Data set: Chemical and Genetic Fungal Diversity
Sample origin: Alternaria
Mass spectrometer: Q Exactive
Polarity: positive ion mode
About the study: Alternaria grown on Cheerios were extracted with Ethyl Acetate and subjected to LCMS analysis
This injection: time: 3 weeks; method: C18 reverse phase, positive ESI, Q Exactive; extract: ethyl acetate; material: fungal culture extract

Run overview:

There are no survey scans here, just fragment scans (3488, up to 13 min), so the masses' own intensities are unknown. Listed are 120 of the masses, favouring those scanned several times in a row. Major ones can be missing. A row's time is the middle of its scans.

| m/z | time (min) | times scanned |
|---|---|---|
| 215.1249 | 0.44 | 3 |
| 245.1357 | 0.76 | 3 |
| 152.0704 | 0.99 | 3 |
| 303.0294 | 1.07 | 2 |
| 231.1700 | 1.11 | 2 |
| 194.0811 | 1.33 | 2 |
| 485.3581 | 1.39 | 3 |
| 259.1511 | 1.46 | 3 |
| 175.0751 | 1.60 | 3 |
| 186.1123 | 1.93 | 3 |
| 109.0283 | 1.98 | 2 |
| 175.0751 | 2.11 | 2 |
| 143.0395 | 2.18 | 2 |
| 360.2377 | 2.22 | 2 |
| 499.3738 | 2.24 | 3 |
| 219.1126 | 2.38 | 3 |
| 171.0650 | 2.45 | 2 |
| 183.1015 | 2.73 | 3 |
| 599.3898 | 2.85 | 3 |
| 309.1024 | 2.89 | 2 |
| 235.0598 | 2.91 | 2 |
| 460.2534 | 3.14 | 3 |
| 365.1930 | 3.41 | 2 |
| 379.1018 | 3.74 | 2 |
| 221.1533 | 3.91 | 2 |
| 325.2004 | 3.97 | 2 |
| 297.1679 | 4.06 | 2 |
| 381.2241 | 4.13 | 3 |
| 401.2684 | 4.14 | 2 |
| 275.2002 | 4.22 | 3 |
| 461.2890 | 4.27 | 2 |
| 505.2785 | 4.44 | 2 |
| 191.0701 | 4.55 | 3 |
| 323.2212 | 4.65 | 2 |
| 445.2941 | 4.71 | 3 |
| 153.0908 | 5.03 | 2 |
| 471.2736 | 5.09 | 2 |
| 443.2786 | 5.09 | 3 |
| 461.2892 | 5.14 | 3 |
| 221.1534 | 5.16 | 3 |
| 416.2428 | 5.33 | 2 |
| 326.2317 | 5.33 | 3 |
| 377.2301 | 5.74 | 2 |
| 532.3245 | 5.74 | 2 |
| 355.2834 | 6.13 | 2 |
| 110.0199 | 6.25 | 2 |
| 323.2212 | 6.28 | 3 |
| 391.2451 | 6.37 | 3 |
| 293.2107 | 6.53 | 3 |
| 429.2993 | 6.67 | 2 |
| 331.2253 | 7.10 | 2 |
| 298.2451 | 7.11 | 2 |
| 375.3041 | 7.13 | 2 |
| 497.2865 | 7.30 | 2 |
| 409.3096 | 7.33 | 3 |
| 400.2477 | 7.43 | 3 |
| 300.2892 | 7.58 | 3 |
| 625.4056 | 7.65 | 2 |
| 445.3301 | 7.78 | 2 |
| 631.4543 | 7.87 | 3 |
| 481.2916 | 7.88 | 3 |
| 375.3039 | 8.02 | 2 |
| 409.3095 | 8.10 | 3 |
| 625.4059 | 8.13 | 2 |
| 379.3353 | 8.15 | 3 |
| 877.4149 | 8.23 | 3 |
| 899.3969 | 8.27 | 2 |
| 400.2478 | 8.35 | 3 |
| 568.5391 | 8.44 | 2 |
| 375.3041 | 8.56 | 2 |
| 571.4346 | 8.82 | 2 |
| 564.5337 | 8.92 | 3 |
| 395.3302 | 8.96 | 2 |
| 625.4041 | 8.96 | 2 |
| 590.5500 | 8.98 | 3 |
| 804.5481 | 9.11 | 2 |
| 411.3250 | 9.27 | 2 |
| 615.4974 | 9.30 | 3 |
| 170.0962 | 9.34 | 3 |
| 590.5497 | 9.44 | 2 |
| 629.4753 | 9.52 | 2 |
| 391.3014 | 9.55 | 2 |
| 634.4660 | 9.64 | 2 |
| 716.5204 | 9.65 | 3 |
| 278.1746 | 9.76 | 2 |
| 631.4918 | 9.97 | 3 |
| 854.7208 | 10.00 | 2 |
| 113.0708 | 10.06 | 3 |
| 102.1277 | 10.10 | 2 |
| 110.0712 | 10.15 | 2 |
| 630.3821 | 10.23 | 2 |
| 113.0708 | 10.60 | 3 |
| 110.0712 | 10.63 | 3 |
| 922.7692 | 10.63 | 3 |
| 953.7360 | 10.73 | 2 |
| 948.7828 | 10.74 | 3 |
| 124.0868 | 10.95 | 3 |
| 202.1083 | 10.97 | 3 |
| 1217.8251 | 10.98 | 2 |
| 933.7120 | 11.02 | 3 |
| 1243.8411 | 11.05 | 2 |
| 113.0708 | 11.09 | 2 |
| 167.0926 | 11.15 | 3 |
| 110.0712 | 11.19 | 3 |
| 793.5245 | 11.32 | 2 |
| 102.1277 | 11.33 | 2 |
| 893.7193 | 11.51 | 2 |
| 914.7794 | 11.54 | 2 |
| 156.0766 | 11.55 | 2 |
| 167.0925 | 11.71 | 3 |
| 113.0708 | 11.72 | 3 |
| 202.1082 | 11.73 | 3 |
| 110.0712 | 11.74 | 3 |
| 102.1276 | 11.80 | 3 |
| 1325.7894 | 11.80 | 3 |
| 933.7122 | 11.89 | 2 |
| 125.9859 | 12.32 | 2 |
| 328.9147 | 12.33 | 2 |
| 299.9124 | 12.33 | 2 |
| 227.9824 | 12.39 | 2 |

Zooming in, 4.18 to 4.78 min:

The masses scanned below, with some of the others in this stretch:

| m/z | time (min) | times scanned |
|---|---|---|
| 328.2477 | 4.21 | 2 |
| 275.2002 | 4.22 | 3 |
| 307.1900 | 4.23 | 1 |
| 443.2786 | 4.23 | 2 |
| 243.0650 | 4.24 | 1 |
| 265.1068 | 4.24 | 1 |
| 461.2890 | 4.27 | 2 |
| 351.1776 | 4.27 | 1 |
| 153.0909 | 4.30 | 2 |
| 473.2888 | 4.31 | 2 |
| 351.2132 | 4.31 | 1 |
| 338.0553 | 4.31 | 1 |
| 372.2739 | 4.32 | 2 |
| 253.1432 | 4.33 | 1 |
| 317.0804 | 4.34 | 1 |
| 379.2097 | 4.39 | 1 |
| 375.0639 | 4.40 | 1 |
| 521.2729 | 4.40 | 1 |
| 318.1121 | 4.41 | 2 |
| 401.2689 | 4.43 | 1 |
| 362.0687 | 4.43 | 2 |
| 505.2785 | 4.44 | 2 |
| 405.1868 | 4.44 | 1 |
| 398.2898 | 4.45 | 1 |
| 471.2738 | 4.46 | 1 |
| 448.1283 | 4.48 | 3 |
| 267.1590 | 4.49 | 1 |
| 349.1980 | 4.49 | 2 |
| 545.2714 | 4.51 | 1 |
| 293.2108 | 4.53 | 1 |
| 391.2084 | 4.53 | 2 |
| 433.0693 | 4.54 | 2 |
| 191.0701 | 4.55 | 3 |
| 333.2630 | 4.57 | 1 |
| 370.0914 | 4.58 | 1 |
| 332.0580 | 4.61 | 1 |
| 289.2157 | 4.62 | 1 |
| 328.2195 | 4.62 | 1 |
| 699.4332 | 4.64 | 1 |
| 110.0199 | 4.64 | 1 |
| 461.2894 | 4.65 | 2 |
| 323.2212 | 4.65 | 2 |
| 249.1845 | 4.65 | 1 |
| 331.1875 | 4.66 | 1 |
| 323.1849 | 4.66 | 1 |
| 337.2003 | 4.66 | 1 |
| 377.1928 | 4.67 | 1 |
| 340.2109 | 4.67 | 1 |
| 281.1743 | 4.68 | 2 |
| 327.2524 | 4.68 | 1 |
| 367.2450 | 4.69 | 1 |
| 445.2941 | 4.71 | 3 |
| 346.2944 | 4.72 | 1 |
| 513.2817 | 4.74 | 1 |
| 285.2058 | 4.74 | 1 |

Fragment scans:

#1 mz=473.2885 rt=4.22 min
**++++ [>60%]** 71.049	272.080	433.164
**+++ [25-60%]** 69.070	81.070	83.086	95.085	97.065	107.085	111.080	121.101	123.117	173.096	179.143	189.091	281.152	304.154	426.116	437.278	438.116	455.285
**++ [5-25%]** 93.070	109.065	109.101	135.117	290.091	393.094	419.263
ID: Low-mass fragments fit 135.117 C10H15+, 123.117 C9H15+, 111.080 C7H11O+, 109.101 C8H13+, 109.065 C7H9O+, 107.085 C8H11+, 97.065 C6H9O+, 95.085 C7H11+, 93.070 C7H9+, 83.086 C6H11+, 81.070 C6H9+, 71.049 C4H7O+, 69.070 C5H9+. Formula: undetermined. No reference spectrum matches.

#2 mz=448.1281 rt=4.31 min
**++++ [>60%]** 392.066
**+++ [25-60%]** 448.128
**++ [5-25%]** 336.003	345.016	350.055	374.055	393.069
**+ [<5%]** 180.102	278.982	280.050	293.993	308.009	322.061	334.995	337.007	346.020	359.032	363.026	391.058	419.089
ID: Reads as metal adduct ion. Estimated probability 0.50.

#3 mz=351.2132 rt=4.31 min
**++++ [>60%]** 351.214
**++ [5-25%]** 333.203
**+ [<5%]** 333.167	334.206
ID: Ion C18H32NaO5+, likely [M+Na]+ of C18H32O5; structure open. This scan alone may not settle the call. Estimated probability 0.92.
Fragment ions: 351.214 = C18H32NaO5+ (precursor) | 333.203 = C18H30NaO4+ loss of H2O

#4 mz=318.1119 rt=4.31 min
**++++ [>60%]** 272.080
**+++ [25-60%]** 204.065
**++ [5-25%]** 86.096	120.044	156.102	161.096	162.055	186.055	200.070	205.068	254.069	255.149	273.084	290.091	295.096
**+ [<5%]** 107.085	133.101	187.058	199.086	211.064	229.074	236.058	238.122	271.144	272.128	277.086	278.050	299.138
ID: Reads as metal adduct ion. Estimated probability 0.56.

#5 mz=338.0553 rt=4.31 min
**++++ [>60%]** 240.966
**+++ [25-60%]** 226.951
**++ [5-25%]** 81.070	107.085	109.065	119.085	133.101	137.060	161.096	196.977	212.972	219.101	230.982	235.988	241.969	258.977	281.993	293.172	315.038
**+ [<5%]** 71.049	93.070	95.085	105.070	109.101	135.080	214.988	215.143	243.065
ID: Reads as inorganic or metal-containing ion. Estimated probability 0.80.

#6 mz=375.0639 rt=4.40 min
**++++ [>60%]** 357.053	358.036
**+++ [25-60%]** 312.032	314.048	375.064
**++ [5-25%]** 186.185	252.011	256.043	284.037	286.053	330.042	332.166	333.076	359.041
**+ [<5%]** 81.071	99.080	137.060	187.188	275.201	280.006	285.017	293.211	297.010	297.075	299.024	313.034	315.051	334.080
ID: Ion C17H15N2O6S+, likely [M+H]+ of C17H14N2O6S; structure open. Estimated probability 0.98.
Fragment ions: 375.064 = C17H15N2O6S+ (precursor) | 357.053 = C17H13N2O5S+ loss of H2O | 330.042 = C16H12NO5S+ loss of CH3NO | 314.048 = C16H12NO4S+ loss of CH3NO2 | 312.032 = C16H10NO4S+ loss of CH5NO2 | 286.053 = C15H12NO3S+ loss of C2H3NO3 | 284.037 = C15H10NO3S+ loss of C2H5NO3 | 256.043 = C14H10NO2S+ loss of C3H5NO4

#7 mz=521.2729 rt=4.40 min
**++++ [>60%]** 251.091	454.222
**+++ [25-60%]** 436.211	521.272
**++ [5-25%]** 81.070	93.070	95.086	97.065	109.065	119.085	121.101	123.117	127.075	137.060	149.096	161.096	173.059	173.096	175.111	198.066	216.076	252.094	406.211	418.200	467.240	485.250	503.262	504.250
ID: Composition C28H41O9+; not identified further. Estimated probability 0.95.
Fragment ions: 521.272 = C28H41O9+ (precursor) | 503.262 = C28H39O8+ loss of H2O | 251.091 = C13H15O5+ | 175.111 = C12H15O+ | 173.096 = C12H13O+ | 173.059 = C11H9O2+ | 161.096 = C11H13O+ | 149.096 = C10H13O+ | 137.060 = C8H9O2+ | 127.075 = C7H11O2+ | 123.117 = C9H15+ | 119.085 = C9H11+ | 109.065 = C7H9O+ | 97.065 = C6H9O+ | 95.086 = C7H11+ | 93.070 = C7H9+ | 81.070 = C6H9+

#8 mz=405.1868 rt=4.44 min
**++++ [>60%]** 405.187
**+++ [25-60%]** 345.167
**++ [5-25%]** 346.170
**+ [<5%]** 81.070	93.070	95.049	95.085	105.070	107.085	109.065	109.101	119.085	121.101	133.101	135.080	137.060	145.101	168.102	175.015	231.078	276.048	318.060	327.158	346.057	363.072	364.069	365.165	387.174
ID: Ion C20H30NaO7+, likely [M+Na]+ of C20H30O7; structure open. Estimated probability 0.93.
Chance of each structure for C20H30O7 [M+Na]+: CC(=O)OCC1(C)C(OC(C)=O)CCC2(C)C(CCC(=O)O)C(=O)CCC12 (5%) | COC1C=C(C)CC(O)C2(O)C(CC2(C)COC(C)=O)C(COC(C)=O)=C1 (4%) | CC(=O)OCC12CCC(C)=CC1OC1C(O)C(OC(C)=O)C2(C)C1(C)CO (4%) | other (87%)
Fragment ions: 405.187 = C20H30NaO7+ (precursor) | 345.167 = C18H26NaO5+ loss of C2H4O2 | 137.060 = C8H9O2+ | 109.065 = C7H9O+ | 81.070 = C6H9+

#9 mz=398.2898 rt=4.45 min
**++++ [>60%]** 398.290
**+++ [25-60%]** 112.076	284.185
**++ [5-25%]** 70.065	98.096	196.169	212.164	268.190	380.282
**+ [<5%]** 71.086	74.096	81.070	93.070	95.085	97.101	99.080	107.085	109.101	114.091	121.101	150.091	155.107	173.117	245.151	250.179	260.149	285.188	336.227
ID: Composition C22H40NO5+; not identified further. Estimated probability 0.94.
Fragment ions: 398.290 = C22H40NO5+ (precursor) | 284.185 = C15H26NO4+ loss of C7H14O | 268.190 = C15H26NO3+ loss of C7H14O2 | 212.164 = C12H22NO2+ loss of C10H18O3 | 196.169 = C12H22NO+ | 173.117 = C9H17O3+ | 150.091 = C9H12NO+ | 114.091 = C6H12NO+ | 112.076 = C6H10NO+ | 109.101 = C8H13+ | 99.080 = C6H11O+ | 98.096 = C6H12N+ | 95.085 = C7H11+ | 81.070 = C6H9+ | 71.086 = C5H11+ | 70.065 = C4H8N+

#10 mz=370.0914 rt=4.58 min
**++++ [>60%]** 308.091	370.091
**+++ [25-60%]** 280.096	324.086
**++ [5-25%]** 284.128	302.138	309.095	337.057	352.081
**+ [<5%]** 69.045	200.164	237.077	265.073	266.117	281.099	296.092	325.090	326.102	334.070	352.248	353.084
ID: Ion C19H16NO7+, likely [M+H]+ of C19H15NO7; structure open. Estimated probability 0.97.
Fragment ions: 370.091 = C19H16NO7+ (precursor) | 352.081 = C19H14NO6+ loss of H2O | 324.086 = C18H14NO5+ loss of CH2O2 | 308.091 = C18H14NO4+ loss of CH2O3 | 280.096 = C17H14NO3+ loss of C2H2O4

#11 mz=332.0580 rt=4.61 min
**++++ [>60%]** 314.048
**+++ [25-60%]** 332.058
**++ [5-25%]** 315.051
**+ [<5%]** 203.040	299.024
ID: Tentative composition C16H14NO5S+. Estimated probability 0.51.
Chance of each structure for C16H13NO5S [M+H]+: Altenusinoide B, COc1cc(O)c(C(=O)O)c(-c2cc(O)c3ncsc3c2C)c1 (17%) | Altenusinoide A, COc1cc(O)c(C(=O)O)c(-c2c(C)cc(O)c3ncsc23)c1 (10%) | other (73%)
Fragment ions: 332.058 = C16H14NO5S+ (precursor) | 314.048 = C16H12NO4S+ loss of H2O

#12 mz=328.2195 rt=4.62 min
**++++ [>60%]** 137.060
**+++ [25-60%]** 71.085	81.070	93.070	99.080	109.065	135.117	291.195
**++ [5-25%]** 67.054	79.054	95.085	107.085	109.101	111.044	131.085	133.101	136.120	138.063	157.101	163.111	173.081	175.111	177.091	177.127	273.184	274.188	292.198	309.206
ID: Ion C18H31O5+, likely [M+H]+ of C18H30O5; structure open. The selected precursor is its M+1 isotope peak. Estimated probability 0.85.

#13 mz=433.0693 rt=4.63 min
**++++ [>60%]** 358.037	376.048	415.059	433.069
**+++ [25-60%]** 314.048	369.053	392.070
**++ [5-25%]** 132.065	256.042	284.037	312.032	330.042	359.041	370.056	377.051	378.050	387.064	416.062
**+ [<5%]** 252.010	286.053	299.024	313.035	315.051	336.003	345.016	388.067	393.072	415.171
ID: Reads as iron adduct ion (FeC18H21N2O7+). Estimated probability 0.57.

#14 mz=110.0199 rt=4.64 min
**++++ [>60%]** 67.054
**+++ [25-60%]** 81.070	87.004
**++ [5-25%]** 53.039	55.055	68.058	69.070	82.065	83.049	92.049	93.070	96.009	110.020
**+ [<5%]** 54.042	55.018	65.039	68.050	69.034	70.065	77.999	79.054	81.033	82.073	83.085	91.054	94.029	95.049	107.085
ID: Formula: undetermined. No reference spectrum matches.

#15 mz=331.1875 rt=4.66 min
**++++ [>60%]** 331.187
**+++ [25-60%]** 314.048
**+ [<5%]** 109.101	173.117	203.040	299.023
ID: Tentative composition C18H28NaO4+. This scan alone may not settle the call.

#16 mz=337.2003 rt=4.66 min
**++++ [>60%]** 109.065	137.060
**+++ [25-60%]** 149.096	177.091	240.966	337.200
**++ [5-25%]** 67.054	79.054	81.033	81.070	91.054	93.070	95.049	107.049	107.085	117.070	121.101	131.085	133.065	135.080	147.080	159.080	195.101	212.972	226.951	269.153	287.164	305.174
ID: Ion C19H29O5+, likely [M+H]+ of C19H28O5; structure open. Estimated probability 0.75.
Fragment ions: 337.200 = C19H29O5+ (precursor) | 305.174 = C18H25O4+ loss of CH4O | 287.164 = C18H23O3+ | 269.153 = C18H21O2+ | 195.101 = C11H15O3+ loss of C8H14O2 | 177.091 = C11H13O2+ loss of C8H16O3 | 159.080 = C11H11O+ loss of C8H18O4 | 149.096 = C10H13O+ loss of C9H16O4 | 147.080 = C10H11O+ loss of C9H18O4 | 137.060 = C8H9O2+ | 135.080 = C9H11O+ | 133.065 = C9H9O+ | 131.085 = C10H11+ | 117.070 = C9H9+ | 109.065 = C7H9O+ | 107.085 = C8H11+ | 107.049 = C7H7O+ | 95.049 = C6H7O+ | 93.070 = C7H9+ | 91.054 = C7H7+ | 81.070 = C6H9+ | 81.033 = C5H5O+ | 79.054 = C6H7+ | 67.054 = C5H7+

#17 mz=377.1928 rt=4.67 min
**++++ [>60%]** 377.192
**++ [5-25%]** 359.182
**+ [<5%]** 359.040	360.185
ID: Tentative composition C19H30NaO6+. Estimated probability 0.82.
Fragment ions: 377.192 = C19H30NaO6+ (precursor) | 359.182 = C19H28NaO5+ loss of H2O

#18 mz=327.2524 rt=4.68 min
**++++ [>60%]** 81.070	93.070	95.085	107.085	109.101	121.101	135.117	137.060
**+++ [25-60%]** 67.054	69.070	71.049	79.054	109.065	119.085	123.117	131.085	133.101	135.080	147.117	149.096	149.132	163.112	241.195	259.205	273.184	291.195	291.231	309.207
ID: Ion C19H35O4+, likely [M+H]+ of C19H34O4; structure open. Estimated probability 0.92.
Fragment ions: 291.231 = C19H31O2+ loss of 2 H2O | 259.205 = C18H27O+ | 241.195 = C18H25+ | 163.112 = C11H15O+ | 149.132 = C11H17+ loss of C8H18O4 | 149.096 = C10H13O+ | 147.117 = C11H15+ | 137.060 = C8H9O2+ | 135.117 = C10H15+ loss of C9H20O4 | 135.080 = C9H11O+ | 133.101 = C10H13+ | 131.085 = C10H11+ | 123.117 = C9H15+ | 119.085 = C9H11+ | 109.101 = C8H13+ | 109.065 = C7H9O+ | 107.085 = C8H11+ | 95.085 = C7H11+ | 93.070 = C7H9+ | 81.070 = C6H9+ | 79.054 = C6H7+ | 71.049 = C4H7O+ | 69.070 = C5H9+ | 67.054 = C5H7+

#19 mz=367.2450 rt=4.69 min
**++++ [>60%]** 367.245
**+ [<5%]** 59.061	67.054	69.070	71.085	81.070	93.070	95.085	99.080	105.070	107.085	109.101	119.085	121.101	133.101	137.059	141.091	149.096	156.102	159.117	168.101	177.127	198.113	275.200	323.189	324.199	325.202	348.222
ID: Ion C19H36NaO5+, likely [M+Na]+ of C19H36O5; structure open. Another ion of the same compound would help confirm this. Estimated probability 0.88.
Fragment ions: 367.245 = C19H36NaO5+ (precursor) | 275.200 = C18H27O2+ | 177.127 = C12H17O+ | 159.117 = C12H15+ | 149.096 = C10H13O+ | 141.091 = C8H13O2+ | 137.059 = C8H9O2+ | 133.101 = C10H13+ | 119.085 = C9H11+ | 109.101 = C8H13+ | 107.085 = C8H11+ | 105.070 = C8H9+ | 99.080 = C6H11O+ | 95.085 = C7H11+ | 93.070 = C7H9+ | 81.070 = C6H9+ | 71.085 = C5H11+ | 69.070 = C5H9+ | 67.054 = C5H7+

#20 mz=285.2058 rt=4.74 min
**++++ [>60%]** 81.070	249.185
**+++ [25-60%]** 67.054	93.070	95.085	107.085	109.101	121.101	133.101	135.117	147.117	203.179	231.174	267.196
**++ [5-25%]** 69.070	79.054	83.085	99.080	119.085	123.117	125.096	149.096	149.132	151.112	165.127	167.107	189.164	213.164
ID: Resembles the [M+H-H2O]+ spectrum of FA 18:2;O3 (m/z 311.2217); the precursor differs by -C2H2. That gives C16H29O4+. The formula is firmer than the structure.
Fragment ions: 267.196 = C16H27O3+ loss of H2O | 249.185 = C16H25O2+ loss of 2 H2O | 231.174 = C16H23O+ loss of 3 H2O | 213.164 = C16H21+ | 203.179 = C15H23+ | 165.127 = C11H17O+ loss of C5H12O3 | 151.112 = C10H15O+ loss of C6H14O3 | 149.132 = C11H17+ loss of C5H12O4 | 149.096 = C10H13O+ | 147.117 = C11H15+ | 135.117 = C10H15+ loss of C6H14O4 | 133.101 = C10H13+ | 125.096 = C8H13O+ loss of C8H16O3 | 123.117 = C9H15+ loss of C7H14O4 | 119.085 = C9H11+ | 109.101 = C8H13+ loss of C8H16O4 | 107.085 = C8H11+ loss of C8H18O4 | 99.080 = C6H11O+ loss of C10H18O3 | 95.085 = C7H11+ loss of C9H18O4 | 93.070 = C7H9+ loss of C9H20O4 | 83.085 = C6H11+ | 81.070 = C6H9+ | 79.054 = C6H7+ | 69.070 = C5H9+ | 67.054 = C5H7+

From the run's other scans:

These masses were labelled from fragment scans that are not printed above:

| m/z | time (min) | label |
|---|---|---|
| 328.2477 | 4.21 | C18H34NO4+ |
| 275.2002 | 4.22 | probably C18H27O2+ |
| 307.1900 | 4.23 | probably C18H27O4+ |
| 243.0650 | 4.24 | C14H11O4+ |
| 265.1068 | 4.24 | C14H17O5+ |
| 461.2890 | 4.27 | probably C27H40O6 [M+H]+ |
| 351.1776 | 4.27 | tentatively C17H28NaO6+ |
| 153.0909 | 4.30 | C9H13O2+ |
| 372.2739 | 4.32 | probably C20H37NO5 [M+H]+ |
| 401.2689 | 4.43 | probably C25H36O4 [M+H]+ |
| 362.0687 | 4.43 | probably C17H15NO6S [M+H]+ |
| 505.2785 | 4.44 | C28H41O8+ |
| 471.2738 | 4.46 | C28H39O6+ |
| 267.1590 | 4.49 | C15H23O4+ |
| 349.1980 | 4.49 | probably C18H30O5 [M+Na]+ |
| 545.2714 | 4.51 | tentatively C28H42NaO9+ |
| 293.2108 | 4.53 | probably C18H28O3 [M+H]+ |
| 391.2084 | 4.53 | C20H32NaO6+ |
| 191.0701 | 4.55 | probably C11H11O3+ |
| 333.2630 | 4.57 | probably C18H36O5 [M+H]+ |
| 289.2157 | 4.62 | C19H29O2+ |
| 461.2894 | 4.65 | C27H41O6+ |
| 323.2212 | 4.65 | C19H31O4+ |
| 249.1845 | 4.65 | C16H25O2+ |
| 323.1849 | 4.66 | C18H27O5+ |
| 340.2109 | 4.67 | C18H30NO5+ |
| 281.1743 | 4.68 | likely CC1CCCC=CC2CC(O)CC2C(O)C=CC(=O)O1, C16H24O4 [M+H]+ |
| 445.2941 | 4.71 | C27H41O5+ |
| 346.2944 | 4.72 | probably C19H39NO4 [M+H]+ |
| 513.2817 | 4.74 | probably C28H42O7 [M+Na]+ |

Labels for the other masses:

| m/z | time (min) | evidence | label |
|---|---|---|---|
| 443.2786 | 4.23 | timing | probably [M+H-H2O]+ of the molecule that gives 461.2890 (C27H40O6) |
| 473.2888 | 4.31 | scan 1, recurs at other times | unknown (perhaps background, or a peak's tail) |
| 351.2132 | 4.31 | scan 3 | probably C18H32O5 [M+Na]+ |
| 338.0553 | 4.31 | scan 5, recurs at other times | probably an inorganic or metal-containing ion (perhaps background, or a peak's tail) |
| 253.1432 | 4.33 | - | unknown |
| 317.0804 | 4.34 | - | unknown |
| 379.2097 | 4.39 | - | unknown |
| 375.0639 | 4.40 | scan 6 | probably C17H14N2O6S [M+H]+ |
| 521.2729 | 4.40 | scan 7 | C28H41O9+ |
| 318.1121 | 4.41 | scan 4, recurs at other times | probably a metal adduct ion (perhaps background, or a peak's tail) |
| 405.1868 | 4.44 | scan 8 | probably C20H30O7 [M+Na]+ |
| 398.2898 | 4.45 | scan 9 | C22H40NO5+ |
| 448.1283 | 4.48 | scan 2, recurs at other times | probably a metal adduct ion (perhaps background, or a peak's tail) |
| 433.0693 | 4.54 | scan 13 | probably an iron adduct ion |
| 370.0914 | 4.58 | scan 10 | probably C19H15NO7 [M+H]+ |
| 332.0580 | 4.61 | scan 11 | tentatively C16H14NO5S+ |
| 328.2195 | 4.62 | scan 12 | perhaps an isotope peak of C18H31O5+ |
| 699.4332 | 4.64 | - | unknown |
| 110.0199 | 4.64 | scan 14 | unknown |
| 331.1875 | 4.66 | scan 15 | tentatively C18H28NaO4+ |
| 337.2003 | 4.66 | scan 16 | probably C19H28O5 [M+H]+ |
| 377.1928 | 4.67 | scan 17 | tentatively C19H30NaO6+ |
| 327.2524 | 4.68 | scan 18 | probably C19H34O4 [M+H]+ |
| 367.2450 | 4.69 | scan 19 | probably C19H36O5 [M+Na]+ |
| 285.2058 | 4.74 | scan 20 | C16H29O4+ |

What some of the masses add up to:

- At 4.27 min, 2 masses probably come from one molecule, C27H40O6: 461.2890 [M+H]+ and 443.2786 [M+H-H2O]+.